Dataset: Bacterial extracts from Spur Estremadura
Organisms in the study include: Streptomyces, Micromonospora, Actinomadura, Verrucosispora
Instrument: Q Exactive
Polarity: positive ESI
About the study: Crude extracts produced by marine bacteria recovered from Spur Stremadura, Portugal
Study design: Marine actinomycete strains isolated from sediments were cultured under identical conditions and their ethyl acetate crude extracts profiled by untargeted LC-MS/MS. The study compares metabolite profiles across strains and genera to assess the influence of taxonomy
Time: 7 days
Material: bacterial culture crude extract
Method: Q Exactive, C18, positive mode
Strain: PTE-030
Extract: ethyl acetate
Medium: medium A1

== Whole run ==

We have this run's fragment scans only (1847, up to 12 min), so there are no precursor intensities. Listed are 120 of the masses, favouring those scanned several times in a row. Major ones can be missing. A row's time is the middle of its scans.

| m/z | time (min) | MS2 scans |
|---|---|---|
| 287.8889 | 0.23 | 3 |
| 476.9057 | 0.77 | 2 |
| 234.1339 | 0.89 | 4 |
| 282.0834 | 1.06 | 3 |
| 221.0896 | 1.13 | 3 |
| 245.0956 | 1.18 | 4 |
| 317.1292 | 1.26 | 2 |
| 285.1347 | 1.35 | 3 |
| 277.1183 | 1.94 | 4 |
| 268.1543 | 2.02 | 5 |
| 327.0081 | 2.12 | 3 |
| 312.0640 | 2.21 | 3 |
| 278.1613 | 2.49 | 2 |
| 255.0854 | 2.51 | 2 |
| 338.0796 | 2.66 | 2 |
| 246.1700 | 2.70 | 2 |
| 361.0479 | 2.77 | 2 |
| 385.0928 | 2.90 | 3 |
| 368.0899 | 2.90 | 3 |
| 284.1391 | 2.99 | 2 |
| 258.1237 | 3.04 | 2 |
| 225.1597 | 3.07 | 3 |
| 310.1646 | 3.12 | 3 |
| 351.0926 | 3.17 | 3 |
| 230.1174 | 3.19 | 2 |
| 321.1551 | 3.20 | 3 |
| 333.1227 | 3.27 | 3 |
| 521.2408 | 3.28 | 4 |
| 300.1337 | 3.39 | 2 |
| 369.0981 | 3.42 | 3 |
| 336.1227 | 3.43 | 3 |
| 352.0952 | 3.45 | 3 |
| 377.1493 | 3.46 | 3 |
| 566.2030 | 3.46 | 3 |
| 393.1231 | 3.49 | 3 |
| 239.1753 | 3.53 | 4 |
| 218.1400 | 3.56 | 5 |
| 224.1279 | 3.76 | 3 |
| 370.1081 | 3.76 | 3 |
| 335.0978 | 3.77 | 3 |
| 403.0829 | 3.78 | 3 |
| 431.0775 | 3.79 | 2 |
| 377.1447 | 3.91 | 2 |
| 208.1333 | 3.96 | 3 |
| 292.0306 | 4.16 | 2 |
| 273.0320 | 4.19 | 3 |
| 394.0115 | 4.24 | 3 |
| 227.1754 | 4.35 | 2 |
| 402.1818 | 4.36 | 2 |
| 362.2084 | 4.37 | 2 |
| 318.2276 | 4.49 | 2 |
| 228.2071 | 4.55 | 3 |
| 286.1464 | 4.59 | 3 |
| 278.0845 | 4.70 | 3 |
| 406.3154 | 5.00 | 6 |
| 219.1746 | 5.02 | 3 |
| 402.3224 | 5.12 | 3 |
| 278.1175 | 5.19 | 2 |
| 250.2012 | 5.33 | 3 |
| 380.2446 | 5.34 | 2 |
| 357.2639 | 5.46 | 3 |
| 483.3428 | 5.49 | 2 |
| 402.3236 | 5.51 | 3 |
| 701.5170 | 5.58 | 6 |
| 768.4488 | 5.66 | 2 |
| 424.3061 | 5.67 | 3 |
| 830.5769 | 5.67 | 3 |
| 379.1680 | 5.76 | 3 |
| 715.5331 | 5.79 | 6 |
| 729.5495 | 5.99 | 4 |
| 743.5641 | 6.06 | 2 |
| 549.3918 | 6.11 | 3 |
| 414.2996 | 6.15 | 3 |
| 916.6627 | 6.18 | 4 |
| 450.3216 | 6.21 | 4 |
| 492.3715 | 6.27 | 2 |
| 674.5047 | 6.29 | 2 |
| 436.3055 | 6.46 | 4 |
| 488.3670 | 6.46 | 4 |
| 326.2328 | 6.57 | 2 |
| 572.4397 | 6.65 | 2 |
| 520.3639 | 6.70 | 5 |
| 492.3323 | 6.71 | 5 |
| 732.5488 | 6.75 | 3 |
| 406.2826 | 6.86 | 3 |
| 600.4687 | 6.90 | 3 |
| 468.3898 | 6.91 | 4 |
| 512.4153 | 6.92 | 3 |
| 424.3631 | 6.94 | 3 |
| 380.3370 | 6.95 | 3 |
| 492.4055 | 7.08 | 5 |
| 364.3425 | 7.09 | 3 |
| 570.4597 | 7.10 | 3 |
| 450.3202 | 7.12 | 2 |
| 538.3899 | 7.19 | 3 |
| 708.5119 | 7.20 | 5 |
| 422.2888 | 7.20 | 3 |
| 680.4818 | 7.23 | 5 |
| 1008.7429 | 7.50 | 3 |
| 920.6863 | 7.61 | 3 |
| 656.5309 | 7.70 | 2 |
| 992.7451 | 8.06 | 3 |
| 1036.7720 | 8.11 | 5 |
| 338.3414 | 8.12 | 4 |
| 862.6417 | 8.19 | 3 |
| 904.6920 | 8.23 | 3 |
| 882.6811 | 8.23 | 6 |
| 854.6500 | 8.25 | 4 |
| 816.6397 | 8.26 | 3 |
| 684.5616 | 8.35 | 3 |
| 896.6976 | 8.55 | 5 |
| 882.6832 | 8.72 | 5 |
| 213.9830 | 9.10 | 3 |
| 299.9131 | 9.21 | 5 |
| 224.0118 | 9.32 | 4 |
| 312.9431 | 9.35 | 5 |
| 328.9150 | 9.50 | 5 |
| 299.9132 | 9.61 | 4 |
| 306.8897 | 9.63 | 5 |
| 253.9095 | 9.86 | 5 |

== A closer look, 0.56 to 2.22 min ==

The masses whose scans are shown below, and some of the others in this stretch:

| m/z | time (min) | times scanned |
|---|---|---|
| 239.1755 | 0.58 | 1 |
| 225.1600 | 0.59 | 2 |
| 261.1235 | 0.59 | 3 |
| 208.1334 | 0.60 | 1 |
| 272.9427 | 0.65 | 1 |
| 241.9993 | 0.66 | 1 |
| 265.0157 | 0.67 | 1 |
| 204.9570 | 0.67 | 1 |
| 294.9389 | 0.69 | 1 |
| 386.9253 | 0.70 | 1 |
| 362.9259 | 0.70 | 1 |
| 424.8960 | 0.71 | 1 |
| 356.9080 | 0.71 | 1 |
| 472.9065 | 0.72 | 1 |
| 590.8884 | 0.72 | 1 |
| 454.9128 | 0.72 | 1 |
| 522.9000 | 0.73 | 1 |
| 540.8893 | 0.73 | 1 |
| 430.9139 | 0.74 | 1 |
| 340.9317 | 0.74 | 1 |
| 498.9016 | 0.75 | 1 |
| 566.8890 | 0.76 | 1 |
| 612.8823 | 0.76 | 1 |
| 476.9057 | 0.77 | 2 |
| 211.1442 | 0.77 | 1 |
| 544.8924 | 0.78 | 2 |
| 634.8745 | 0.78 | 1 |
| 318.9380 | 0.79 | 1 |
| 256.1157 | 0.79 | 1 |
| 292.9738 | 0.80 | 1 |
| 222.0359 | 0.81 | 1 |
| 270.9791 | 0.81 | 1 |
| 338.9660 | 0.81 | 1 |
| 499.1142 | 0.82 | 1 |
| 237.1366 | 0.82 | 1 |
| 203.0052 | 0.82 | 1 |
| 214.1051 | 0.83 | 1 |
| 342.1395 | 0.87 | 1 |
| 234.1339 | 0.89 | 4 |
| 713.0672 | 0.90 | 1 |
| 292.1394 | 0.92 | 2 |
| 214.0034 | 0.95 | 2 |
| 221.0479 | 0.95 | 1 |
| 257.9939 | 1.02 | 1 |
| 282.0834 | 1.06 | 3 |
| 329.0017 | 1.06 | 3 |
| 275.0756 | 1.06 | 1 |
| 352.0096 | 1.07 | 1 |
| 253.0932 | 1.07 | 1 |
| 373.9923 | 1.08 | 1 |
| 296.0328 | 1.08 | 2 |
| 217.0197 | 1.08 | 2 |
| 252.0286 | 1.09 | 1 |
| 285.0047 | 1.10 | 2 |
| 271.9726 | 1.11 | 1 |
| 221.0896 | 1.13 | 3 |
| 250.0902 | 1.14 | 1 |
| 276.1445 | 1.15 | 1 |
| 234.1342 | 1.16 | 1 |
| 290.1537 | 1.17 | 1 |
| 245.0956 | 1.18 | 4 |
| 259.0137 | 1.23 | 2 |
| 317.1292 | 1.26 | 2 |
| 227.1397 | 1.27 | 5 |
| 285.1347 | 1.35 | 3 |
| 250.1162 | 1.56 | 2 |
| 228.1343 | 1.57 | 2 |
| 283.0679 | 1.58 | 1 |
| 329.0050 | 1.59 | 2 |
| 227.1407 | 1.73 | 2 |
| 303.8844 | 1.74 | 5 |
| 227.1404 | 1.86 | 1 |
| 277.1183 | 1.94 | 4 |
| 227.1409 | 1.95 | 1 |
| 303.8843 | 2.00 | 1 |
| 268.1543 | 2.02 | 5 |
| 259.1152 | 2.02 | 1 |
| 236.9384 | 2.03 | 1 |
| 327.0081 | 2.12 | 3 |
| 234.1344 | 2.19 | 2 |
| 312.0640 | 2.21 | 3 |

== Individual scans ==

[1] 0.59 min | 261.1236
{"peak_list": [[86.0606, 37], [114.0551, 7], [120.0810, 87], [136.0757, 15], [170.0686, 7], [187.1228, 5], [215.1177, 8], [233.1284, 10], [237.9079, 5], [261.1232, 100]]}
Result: Tentative: cyclo(-L-Phe-D-6-Hyp) (C14H16N2O3, [M+H]+), O=C1C(Cc2ccccc2)NC(=O)C2(O)CCCN12, or a close isomer. The spectrum does not separate it from cyclo(Phe-4-Hyp) (O=C1NC(Cc2ccccc2)C(=O)N2CC(O)CC12).
Assigned peaks: m/z 86.0606 C4H8NO+ | m/z 114.0551 C5H8NO2+ | m/z 120.0810 C8H10N+ | m/z 187.1228 C12H15N2+ loss of C2H2O3 | m/z 215.1177 C13H15N2O+ loss of CH2O2 | m/z 261.1232 C14H17N2O3+ (precursor)

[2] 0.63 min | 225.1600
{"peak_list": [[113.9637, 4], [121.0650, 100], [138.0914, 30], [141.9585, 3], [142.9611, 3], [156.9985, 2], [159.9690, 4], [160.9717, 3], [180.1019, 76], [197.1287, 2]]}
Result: Composition C12H21N2O2+; not identified further. Confidence 1.00. Likely class: Phenols.
Assigned peaks: m/z 121.0650 C8H9O+ | m/z 138.0914 C8H12NO+ loss of C4H9NO | m/z 180.1019 C10H14NO2+ loss of C2H7N

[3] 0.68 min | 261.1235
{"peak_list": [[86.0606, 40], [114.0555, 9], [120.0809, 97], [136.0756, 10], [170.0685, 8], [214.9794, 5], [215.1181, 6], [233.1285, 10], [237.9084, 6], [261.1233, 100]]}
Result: Tentative: cyclo(-L-Phe-D-6-Hyp) (C14H16N2O3, [M+H]+), O=C1C(Cc2ccccc2)NC(=O)C2(O)CCCN12, or a close isomer. Alternative with the same formula: cyclo(Phe-4-Hyp) (O=C1NC(Cc2ccccc2)C(=O)N2CC(O)CC12).
Assigned peaks: m/z 86.0606 C4H8NO+ | m/z 114.0555 C5H8NO2+ | m/z 120.0809 C8H10N+ | m/z 215.1181 C13H15N2O+ loss of CH2O2 | m/z 261.1233 C14H17N2O3+ (precursor)

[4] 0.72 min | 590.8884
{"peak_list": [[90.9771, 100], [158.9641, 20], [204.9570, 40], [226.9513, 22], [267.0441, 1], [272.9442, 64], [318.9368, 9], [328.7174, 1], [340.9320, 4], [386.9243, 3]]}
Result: Likely inorganic or metal-containing ion. Confidence 0.80.

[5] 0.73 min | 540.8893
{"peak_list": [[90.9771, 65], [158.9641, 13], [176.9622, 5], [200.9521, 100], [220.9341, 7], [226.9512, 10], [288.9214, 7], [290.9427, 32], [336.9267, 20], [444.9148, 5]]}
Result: Likely inorganic or metal-containing ion. Confidence 0.80.

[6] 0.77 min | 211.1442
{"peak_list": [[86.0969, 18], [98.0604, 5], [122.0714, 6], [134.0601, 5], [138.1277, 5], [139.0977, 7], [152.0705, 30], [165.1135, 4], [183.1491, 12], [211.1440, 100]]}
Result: Likely formula C11H18N2O2 ([M+H]+, ion C11H19N2O2+). Confidence 0.97.
Assigned peaks: m/z 86.0969 C5H12N+ | m/z 98.0604 C5H8NO+ | m/z 134.0601 C8H8NO+ | m/z 138.1277 C9H16N+ loss of C2H3NO2 | m/z 152.0705 C8H10NO2+ loss of C3H9N | m/z 183.1491 C10H19N2O+ loss of CO | m/z 211.1440 C11H19N2O2+ (precursor)
Possible structures for C11H18N2O2 [M+H]+ (probability): Cyclo(proline-leucine), CC(C)CC1NC(=O)C2CCCN2C1=O, p=0.36 | other, p=0.64

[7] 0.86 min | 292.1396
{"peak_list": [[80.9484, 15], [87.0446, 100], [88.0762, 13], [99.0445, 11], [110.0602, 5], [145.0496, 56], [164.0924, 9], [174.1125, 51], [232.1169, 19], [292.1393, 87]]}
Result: Likely formula C12H21NO7 ([M+H]+, ion C12H22NO7+). Confidence 0.81.
Assigned peaks: m/z 87.0446 C4H7O2+ | m/z 88.0762 C4H10NO+ | m/z 99.0445 C5H7O2+ | m/z 110.0602 C6H8NO+ | m/z 145.0496 C6H9O4+ | m/z 164.0924 C6H14NO4+ | m/z 174.1125 C8H16NO3+ | m/z 232.1169 C10H18NO5+ loss of C2H4O2 | m/z 292.1393 C12H22NO7+ (precursor)
Possible structures for C12H21NO7 [M+H]+ (probability): CC(=O)OCCN(CCO)CCOC(=O)CCC(=O)O (in silico), p=0.14 | other, p=0.86

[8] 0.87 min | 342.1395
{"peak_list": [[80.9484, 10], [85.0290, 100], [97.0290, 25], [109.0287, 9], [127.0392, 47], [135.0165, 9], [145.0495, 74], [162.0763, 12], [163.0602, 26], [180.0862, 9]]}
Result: Likely formula C12H20O10 ([M+NH4]+, ion C12H24NO10+). Confidence 0.97.
Assigned peaks: m/z 85.0290 C4H5O2+ | m/z 97.0290 C5H5O2+ | m/z 109.0287 C6H5O2+ | m/z 127.0392 C6H7O3+ | m/z 145.0495 C6H9O4+ | m/z 162.0763 C6H12NO4+ | m/z 163.0602 C6H11O5+ | m/z 180.0862 C6H14NO5+
Possible structures for C12H20O10 [M+NH4]+ (probability): bis-fructose 2',1:2,1'-dianhydride, OCC1OC2(COC3(CO2)OC(CO)C(O)C3O)C(O)C1O, p=0.11 | OCC1OC(O)C(O)C(O)C1OC1OC2COC(C2O)C1O, p=0.10 | OCC1OC2OCC3(OCC(O)C(O)C3O)OC2C(O)C1O, p=0.10 | OCC1OC2OC3C(OC(CO)C(O)C3O)OC2C(O)C1O, p=0.10 | OCC1OC2OCC3(OC(CO)C(O)C3O)OC2C(O)C1O, p=0.09 | other, p=0.50

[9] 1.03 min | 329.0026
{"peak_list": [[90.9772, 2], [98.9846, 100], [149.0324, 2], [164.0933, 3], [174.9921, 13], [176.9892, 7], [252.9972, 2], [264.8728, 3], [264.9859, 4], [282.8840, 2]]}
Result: Likely formula C10H14N2O4S2 ([M+K]+, ion C10H14KN2O4S2+). Confidence 0.98. Likely class: Benzene and substituted derivatives.
Assigned peaks: m/z 98.9846 C2H4KO2+ | m/z 176.9892 C6H6KN2S+ | m/z 264.9859 C9H10KN2OS2+ loss of CH2O2 + H2O

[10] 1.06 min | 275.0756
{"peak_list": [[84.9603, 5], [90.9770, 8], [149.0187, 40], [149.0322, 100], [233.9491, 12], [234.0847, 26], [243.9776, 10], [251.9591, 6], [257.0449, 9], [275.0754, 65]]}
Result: Composition C10H12N4NaO4+; not identified further. Confidence 0.96.
Assigned peaks: m/z 149.0187 C4H4N3NaO2+• | m/z 149.0322 C5H6N2NaO2+ | m/z 275.0754 C10H12N4NaO4+ (precursor)

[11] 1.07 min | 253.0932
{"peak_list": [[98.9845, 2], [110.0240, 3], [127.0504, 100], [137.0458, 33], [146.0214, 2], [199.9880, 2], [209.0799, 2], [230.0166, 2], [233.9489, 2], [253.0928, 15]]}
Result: Composition C10H13N4O4+; not identified further. Confidence 1.00.
Assigned peaks: m/z 127.0504 C5H7N2O2+ | m/z 137.0458 C5H5N4O+ | m/z 253.0928 C10H13N4O4+ (precursor)

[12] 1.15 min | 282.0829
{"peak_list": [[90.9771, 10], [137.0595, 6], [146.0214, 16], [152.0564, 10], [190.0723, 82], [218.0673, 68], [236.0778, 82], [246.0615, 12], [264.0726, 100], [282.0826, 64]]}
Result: Likely formula C10H11N5O5 ([M+H]+, ion C10H12N5O5+). Confidence 0.94.
Assigned peaks: m/z 152.0564 C5H6N5O+ | m/z 190.0723 C8H8N5O+ loss of C2H4O4 | m/z 218.0673 C9H8N5O2+ loss of CH2O2 + H2O | m/z 236.0778 C9H10N5O3+ loss of CH2O2 | m/z 246.0615 C10H8N5O3+ loss of 2 H2O | m/z 264.0726 C10H10N5O4+ loss of H2O | m/z 282.0826 C10H12N5O5+ (precursor)
Possible structures for C10H11N5O5 [M+H]+ (probability): 2-[(6-oxo-1,7-dihydropurin-2-yl)amino]pentanedioic acid, O=C(O)CCC(Nc1nc2nc[nH]c2c(=O)[nH]1)C(=O)O, p=0.44 | Nc1nc2c(nc3n2C2OC(C3O)C(O)C2O)c(=O)[nH]1, p=0.13 | other, p=0.43

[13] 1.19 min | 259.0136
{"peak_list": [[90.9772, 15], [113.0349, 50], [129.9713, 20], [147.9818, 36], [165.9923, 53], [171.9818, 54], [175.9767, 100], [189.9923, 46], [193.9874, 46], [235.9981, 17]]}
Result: Reads as iron adduct ion (FeC8H13NO5+). Confidence 0.82.

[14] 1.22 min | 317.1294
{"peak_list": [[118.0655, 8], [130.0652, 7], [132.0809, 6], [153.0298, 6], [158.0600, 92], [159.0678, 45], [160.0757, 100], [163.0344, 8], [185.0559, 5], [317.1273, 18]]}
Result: Composition C20H17N2O2+; not identified further. Confidence 0.99.
Assigned peaks: m/z 118.0655 C8H8N+ | m/z 130.0652 C9H8N+ | m/z 132.0809 C9H10N+ | m/z 158.0600 C10H8NO+ | m/z 159.0678 C10H9NO+• | m/z 160.0757 C10H10NO+ | m/z 317.1273 C20H17N2O2+ (precursor)
Possible structures for C20H16N2O2 [M+H]+ (probability): Oc1ccc2ccccc2c1NNc1c(O)ccc2ccccc12 (in silico), p=0.13 | 5-[2-(8-hydroxyquinolin-5-yl)ethyl]quinolin-8-ol, Oc1ccc(CCc2ccc(O)c3ncccc23)c2cccnc12, p=0.09 | other, p=0.78

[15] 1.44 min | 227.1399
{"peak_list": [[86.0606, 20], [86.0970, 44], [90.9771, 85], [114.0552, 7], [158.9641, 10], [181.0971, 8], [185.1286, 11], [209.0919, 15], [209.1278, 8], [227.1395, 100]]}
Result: Likely formula C11H18N2O3 ([M+H]+, ion C11H19N2O3+).

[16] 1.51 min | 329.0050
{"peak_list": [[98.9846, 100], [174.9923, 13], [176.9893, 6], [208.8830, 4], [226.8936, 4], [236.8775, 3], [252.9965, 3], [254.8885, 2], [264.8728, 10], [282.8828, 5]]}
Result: Likely inorganic or metal-containing ion. Confidence 0.80.

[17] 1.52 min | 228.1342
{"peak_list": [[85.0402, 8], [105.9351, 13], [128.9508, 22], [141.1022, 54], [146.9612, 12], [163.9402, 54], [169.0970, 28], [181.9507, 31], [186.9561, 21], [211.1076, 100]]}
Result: Likely formula C10H17N3O3 ([M+H]+, ion C10H18N3O3+). Confidence 0.95.
Assigned peaks: m/z 85.0402 C3H5N2O+ | m/z 141.1022 C7H13N2O+ loss of C3H5NO2 | m/z 169.0970 C8H13N2O2+ loss of C2H5NO | m/z 211.1076 C10H15N2O3+ loss of NH3
Possible structures for C10H17N3O3 [M+H]+ (probability): CC(C)CC1NC(=O)C(CC(N)=O)NC1=O, p=0.22 | Cordycedipeptide A, CCC(C)C1NC(=O)C(CC(N)=O)NC1=O, p=0.09 | other, p=0.69

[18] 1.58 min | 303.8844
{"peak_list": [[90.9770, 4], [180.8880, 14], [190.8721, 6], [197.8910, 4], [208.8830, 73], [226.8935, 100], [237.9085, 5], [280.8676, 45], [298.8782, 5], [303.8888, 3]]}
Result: Likely inorganic or metal-containing ion. Confidence 0.80.

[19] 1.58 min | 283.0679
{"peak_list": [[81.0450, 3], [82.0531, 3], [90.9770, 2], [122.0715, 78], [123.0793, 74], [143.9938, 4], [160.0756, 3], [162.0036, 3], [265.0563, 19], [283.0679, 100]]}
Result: Likely formula C11H14N4OS2 ([M+H]+, ion C11H15N4OS2+). Confidence 0.92.
Assigned peaks: m/z 81.0450 C4H5N2+ | m/z 122.0715 C6H8N3+ | m/z 123.0793 C6H9N3+• | m/z 143.9938 C5H6NS2+ | m/z 162.0036 C5H8NOS2+ | m/z 265.0563 C11H13N4S2+ loss of H2O | m/z 283.0679 C11H15N4OS2+ (precursor)
Possible structures for C11H14N4OS2 [M+H]+ (probability): Cc1ncc(Cn2c(C)c(CO)sc2=S)c(N)n1 (in silico), p=0.23 | other, p=0.77

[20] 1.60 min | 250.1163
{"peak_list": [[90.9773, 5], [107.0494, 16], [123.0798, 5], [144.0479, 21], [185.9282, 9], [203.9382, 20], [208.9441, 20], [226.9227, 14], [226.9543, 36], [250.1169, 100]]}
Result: Comes out with scan 17, and the two masses fit one molecule, C10H17N3O3, as [M+H]+ there and [M+Na]+ here. That would make the ion C10H17N3NaO3+.

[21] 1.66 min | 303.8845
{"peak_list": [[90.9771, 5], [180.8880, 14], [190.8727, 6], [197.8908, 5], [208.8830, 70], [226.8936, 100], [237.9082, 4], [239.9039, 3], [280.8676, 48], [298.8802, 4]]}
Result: Likely inorganic or metal-containing ion. Confidence 0.80.

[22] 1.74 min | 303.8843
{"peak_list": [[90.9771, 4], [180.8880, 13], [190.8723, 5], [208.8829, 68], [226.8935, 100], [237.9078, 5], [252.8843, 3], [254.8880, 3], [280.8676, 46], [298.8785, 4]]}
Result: Likely inorganic or metal-containing ion. Confidence 0.80.

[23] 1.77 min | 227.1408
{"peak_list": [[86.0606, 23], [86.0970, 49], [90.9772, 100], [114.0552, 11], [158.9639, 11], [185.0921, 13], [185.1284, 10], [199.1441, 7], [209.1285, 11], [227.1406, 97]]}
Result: Low-mass fragments fit 114.0552 C5H8NO2+, 86.0970 C5H12N+, 86.0606 C4H8NO+. Possible markers: 86.0970 (leucine or isoleucine immonium).

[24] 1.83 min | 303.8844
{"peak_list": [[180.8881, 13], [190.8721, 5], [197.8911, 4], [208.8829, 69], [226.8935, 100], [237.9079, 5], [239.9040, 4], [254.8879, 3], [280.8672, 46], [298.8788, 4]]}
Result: Likely inorganic or metal-containing ion. Confidence 0.80.

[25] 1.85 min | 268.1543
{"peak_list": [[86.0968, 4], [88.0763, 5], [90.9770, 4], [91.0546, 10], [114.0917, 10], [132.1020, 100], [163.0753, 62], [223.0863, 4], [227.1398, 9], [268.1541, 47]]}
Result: Tentatively 2-[bis(2-hydroxyethyl)amino]ethyl 2-phenylacetate, O=C(Cc1ccccc1)OCCN(CCO)CCO (C14H21NO4, [M+H]+). Confidence 0.70.
Assigned peaks: m/z 88.0763 C4H10NO+ | m/z 91.0546 C7H7+ | m/z 114.0917 C6H12NO+ | m/z 132.1020 C6H14NO2+ | m/z 163.0753 C10H11O2+ | m/z 268.1541 C14H22NO4+ (precursor)
Possible structures for C14H21NO4 [M+H]+ (probability): 2-[bis(2-hydroxyethyl)amino]ethyl 2-phenylacetate, O=C(Cc1ccccc1)OCCN(CCO)CCO, p=0.70 | other, p=0.30

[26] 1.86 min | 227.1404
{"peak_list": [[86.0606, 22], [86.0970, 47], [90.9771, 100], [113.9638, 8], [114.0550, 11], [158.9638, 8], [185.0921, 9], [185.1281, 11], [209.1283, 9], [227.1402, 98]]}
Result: Likely formula C11H18N2O3 ([M+H]+, ion C11H19N2O3+).

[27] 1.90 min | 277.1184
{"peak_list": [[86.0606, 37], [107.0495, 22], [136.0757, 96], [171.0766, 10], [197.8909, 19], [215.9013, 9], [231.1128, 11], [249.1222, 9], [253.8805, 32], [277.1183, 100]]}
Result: Tentatively cyclo(3-Hydroxy-Pro-Tyr), O=C1NC(Cc2ccc(O)cc2)C(=O)N2CC(O)CC12 or a related isomer (C14H16N2O4, [M+H]+). Confidence 0.63.
Assigned peaks: m/z 86.0606 C4H8NO+ | m/z 107.0495 C7H7O+ | m/z 136.0757 C8H10NO+ | m/z 171.0766 C7H11N2O3+ | m/z 231.1128 C13H15N2O2+ loss of CH2O2 | m/z 249.1222 C13H17N2O3+ loss of CO | m/z 277.1183 C14H17N2O4+ (precursor)

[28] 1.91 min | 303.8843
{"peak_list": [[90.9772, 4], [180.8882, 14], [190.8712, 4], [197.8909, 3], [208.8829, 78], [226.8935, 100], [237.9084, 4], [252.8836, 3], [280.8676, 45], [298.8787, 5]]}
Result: Likely inorganic or metal-containing ion. Confidence 0.80.

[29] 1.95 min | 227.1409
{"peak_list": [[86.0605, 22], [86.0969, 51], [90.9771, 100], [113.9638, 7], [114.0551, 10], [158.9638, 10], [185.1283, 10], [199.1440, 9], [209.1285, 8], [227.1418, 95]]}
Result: Low-mass fragments fit 114.0551 C5H8NO2+, 86.0969 C5H12N+, 86.0605 C4H8NO+. Possible markers: 86.0969 (leucine or isoleucine immonium).

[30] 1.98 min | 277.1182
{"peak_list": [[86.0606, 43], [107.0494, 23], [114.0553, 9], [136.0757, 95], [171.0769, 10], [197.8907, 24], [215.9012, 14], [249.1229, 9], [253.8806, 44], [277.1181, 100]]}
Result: Tentatively cyclo(3-Hydroxy-Pro-Tyr), O=C1NC(Cc2ccc(O)cc2)C(=O)N2CC(O)CC12 or a related isomer (C14H16N2O4, [M+H]+). Confidence 0.63.
Assigned peaks: m/z 86.0606 C4H8NO+ | m/z 107.0494 C7H7O+ | m/z 114.0553 C5H8NO2+ | m/z 136.0757 C8H10NO+ | m/z 171.0769 C7H11N2O3+ | m/z 249.1229 C13H17N2O3+ loss of CO | m/z 277.1181 C14H17N2O4+ (precursor)

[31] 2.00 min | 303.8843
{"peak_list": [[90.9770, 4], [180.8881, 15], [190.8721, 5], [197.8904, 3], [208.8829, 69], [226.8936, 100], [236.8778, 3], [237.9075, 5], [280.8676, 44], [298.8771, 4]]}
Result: Likely inorganic or metal-containing ion. Confidence 0.80.

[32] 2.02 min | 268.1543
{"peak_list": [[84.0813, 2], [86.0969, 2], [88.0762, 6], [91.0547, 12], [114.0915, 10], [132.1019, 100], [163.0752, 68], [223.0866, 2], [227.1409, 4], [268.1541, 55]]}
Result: Tentatively 2-[bis(2-hydroxyethyl)amino]ethyl 2-phenylacetate, O=C(Cc1ccccc1)OCCN(CCO)CCO (C14H21NO4, [M+H]+). Confidence 0.70.
Assigned peaks: m/z 88.0762 C4H10NO+ | m/z 91.0547 C7H7+ | m/z 114.0915 C6H12NO+ | m/z 132.1019 C6H14NO2+ | m/z 163.0752 C10H11O2+ | m/z 268.1541 C14H22NO4+ (precursor)
Possible structures for C14H21NO4 [M+H]+ (probability): 2-[bis(2-hydroxyethyl)amino]ethyl 2-phenylacetate, O=C(Cc1ccccc1)OCCN(CCO)CCO, p=0.70 | other, p=0.30

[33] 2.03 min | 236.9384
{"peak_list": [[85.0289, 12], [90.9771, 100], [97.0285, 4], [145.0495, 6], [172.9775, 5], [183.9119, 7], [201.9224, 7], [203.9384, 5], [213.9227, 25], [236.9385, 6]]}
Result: Likely inorganic or metal-containing ion. Confidence 0.80.

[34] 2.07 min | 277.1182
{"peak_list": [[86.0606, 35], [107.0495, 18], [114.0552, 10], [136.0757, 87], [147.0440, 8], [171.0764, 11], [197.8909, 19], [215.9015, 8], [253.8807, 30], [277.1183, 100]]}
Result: Tentatively cyclo(3-Hydroxy-Pro-Tyr), O=C1NC(Cc2ccc(O)cc2)C(=O)N2CC(O)CC12 or a related isomer (C14H16N2O4, [M+H]+). Confidence 0.63.
Assigned peaks: m/z 86.0606 C4H8NO+ | m/z 107.0495 C7H7O+ | m/z 114.0552 C5H8NO2+ | m/z 136.0757 C8H10NO+ | m/z 147.0440 C9H7O2+ | m/z 171.0764 C7H11N2O3+ | m/z 277.1183 C14H17N2O4+ (precursor)

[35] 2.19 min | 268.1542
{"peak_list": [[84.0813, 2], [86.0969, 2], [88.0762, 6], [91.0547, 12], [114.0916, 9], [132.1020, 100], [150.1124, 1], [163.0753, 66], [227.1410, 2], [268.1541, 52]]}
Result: Composition C14H22NO4+; not identified further. Confidence 1.00.
Assigned peaks: m/z 88.0762 C4H10NO+ | m/z 91.0547 C7H7+ | m/z 114.0916 C6H12NO+ | m/z 132.1020 C6H14NO2+ | m/z 163.0753 C10H11O2+ | m/z 268.1541 C14H22NO4+ (precursor)

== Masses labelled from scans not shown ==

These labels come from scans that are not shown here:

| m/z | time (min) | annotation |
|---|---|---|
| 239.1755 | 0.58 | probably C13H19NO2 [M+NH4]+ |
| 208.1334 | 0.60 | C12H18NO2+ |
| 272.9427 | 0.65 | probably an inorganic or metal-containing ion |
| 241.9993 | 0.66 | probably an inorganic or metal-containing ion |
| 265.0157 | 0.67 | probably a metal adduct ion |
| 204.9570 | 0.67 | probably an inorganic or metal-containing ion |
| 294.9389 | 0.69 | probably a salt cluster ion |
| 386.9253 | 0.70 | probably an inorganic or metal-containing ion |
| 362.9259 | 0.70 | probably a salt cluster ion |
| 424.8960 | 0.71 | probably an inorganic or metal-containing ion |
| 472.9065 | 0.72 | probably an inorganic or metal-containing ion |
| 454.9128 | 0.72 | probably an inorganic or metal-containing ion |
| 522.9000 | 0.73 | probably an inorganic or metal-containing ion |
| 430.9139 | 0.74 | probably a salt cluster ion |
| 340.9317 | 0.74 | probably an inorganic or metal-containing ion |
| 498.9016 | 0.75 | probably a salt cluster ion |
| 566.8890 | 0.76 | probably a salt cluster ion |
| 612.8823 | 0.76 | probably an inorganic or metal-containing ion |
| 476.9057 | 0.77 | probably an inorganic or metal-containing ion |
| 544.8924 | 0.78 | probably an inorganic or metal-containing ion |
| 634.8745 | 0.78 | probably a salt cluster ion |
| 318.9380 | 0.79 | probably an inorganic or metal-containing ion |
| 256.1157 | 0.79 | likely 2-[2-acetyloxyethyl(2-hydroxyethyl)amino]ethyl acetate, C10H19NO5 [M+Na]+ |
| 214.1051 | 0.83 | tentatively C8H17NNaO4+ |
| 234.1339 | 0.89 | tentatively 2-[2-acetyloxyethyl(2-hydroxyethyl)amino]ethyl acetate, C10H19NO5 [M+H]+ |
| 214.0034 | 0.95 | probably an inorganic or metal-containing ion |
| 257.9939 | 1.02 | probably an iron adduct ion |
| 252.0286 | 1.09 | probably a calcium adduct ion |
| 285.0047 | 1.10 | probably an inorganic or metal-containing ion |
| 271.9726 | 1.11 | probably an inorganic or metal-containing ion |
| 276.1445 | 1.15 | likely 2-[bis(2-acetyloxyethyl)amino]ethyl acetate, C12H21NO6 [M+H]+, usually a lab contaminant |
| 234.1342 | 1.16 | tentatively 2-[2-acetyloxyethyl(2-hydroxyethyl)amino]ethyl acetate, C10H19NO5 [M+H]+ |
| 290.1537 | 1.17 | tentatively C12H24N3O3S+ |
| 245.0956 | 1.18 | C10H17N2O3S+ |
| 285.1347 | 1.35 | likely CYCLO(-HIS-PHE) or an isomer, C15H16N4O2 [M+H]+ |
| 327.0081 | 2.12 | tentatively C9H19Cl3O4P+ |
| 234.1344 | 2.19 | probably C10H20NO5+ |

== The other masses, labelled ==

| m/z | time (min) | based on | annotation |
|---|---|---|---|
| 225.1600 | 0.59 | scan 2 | C12H21N2O2+ |
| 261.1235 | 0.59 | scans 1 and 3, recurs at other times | tentatively cyclo(-L-Phe-D-6-Hyp) or an isomer, C14H16N2O3 [M+H]+ (perhaps background, or a peak's tail) |
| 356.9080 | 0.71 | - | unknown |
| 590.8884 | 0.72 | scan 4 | probably an inorganic or metal-containing ion |
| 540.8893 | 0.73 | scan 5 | probably an inorganic or metal-containing ion |
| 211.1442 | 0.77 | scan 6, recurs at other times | probably C11H18N2O2 [M+H]+ (perhaps background, or a peak's tail) |
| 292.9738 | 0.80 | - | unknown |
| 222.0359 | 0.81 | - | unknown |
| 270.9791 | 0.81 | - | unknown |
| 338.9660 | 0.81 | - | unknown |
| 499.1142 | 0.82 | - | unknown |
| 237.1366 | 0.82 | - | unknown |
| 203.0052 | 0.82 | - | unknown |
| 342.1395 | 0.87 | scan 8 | probably C12H20O10 [M+NH4]+ |
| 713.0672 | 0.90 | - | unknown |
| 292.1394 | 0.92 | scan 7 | probably C12H21NO7 [M+H]+ |
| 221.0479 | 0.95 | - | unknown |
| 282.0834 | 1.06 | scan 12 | probably C10H11N5O5 [M+H]+ |
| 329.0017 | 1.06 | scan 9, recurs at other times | probably C10H14N2O4S2 [M+K]+ (perhaps background, or a peak's tail) |
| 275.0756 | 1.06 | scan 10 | C10H12N4NaO4+ |
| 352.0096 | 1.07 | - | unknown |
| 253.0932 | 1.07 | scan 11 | C10H13N4O4+ |
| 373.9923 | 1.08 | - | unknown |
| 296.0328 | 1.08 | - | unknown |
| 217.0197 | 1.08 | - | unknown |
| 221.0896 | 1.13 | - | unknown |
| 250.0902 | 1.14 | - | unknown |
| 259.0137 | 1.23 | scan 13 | probably an iron adduct ion |
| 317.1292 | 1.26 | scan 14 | C20H17N2O2+ |
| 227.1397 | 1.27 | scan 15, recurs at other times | probably C11H18N2O3 [M+H]+ (perhaps background, or a peak's tail) |
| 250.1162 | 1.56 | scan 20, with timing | probably [M+Na]+ of the molecule that gives 228.1343 (C10H17N3O3) |
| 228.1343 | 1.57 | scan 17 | probably C10H17N3O3 [M+H]+ |
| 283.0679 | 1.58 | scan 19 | probably C11H14N4OS2 [M+H]+ |
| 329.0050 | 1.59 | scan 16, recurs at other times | probably an inorganic or metal-containing ion (perhaps background, or a peak's tail) |
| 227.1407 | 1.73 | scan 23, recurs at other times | unknown (perhaps background, or a peak's tail) |
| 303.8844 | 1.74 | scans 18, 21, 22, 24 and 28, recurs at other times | probably an inorganic or metal-containing ion (perhaps background, or a peak's tail) |
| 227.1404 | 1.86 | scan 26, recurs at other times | probably C11H18N2O3 [M+H]+ (perhaps background, or a peak's tail) |
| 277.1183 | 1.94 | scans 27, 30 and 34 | tentatively cyclo(3-Hydroxy-Pro-Tyr) or an isomer, C14H16N2O4 [M+H]+ |
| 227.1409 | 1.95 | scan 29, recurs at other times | unknown (perhaps background, or a peak's tail) |
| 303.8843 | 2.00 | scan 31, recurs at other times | probably an inorganic or metal-containing ion (perhaps background, or a peak's tail) |
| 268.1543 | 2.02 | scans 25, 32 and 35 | tentatively 2-[bis(2-hydroxyethyl)amino]ethyl 2-phenylacetate, C14H21NO4 [M+H]+ |
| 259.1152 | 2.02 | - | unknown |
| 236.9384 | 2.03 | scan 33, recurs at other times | probably an inorganic or metal-containing ion (perhaps background, or a peak's tail) |
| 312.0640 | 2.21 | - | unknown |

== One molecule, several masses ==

- At 1.57 min, 2 masses probably come from one molecule, C10H17N3O3: 228.1343 [M+H]+ and 250.1162 [M+Na]+.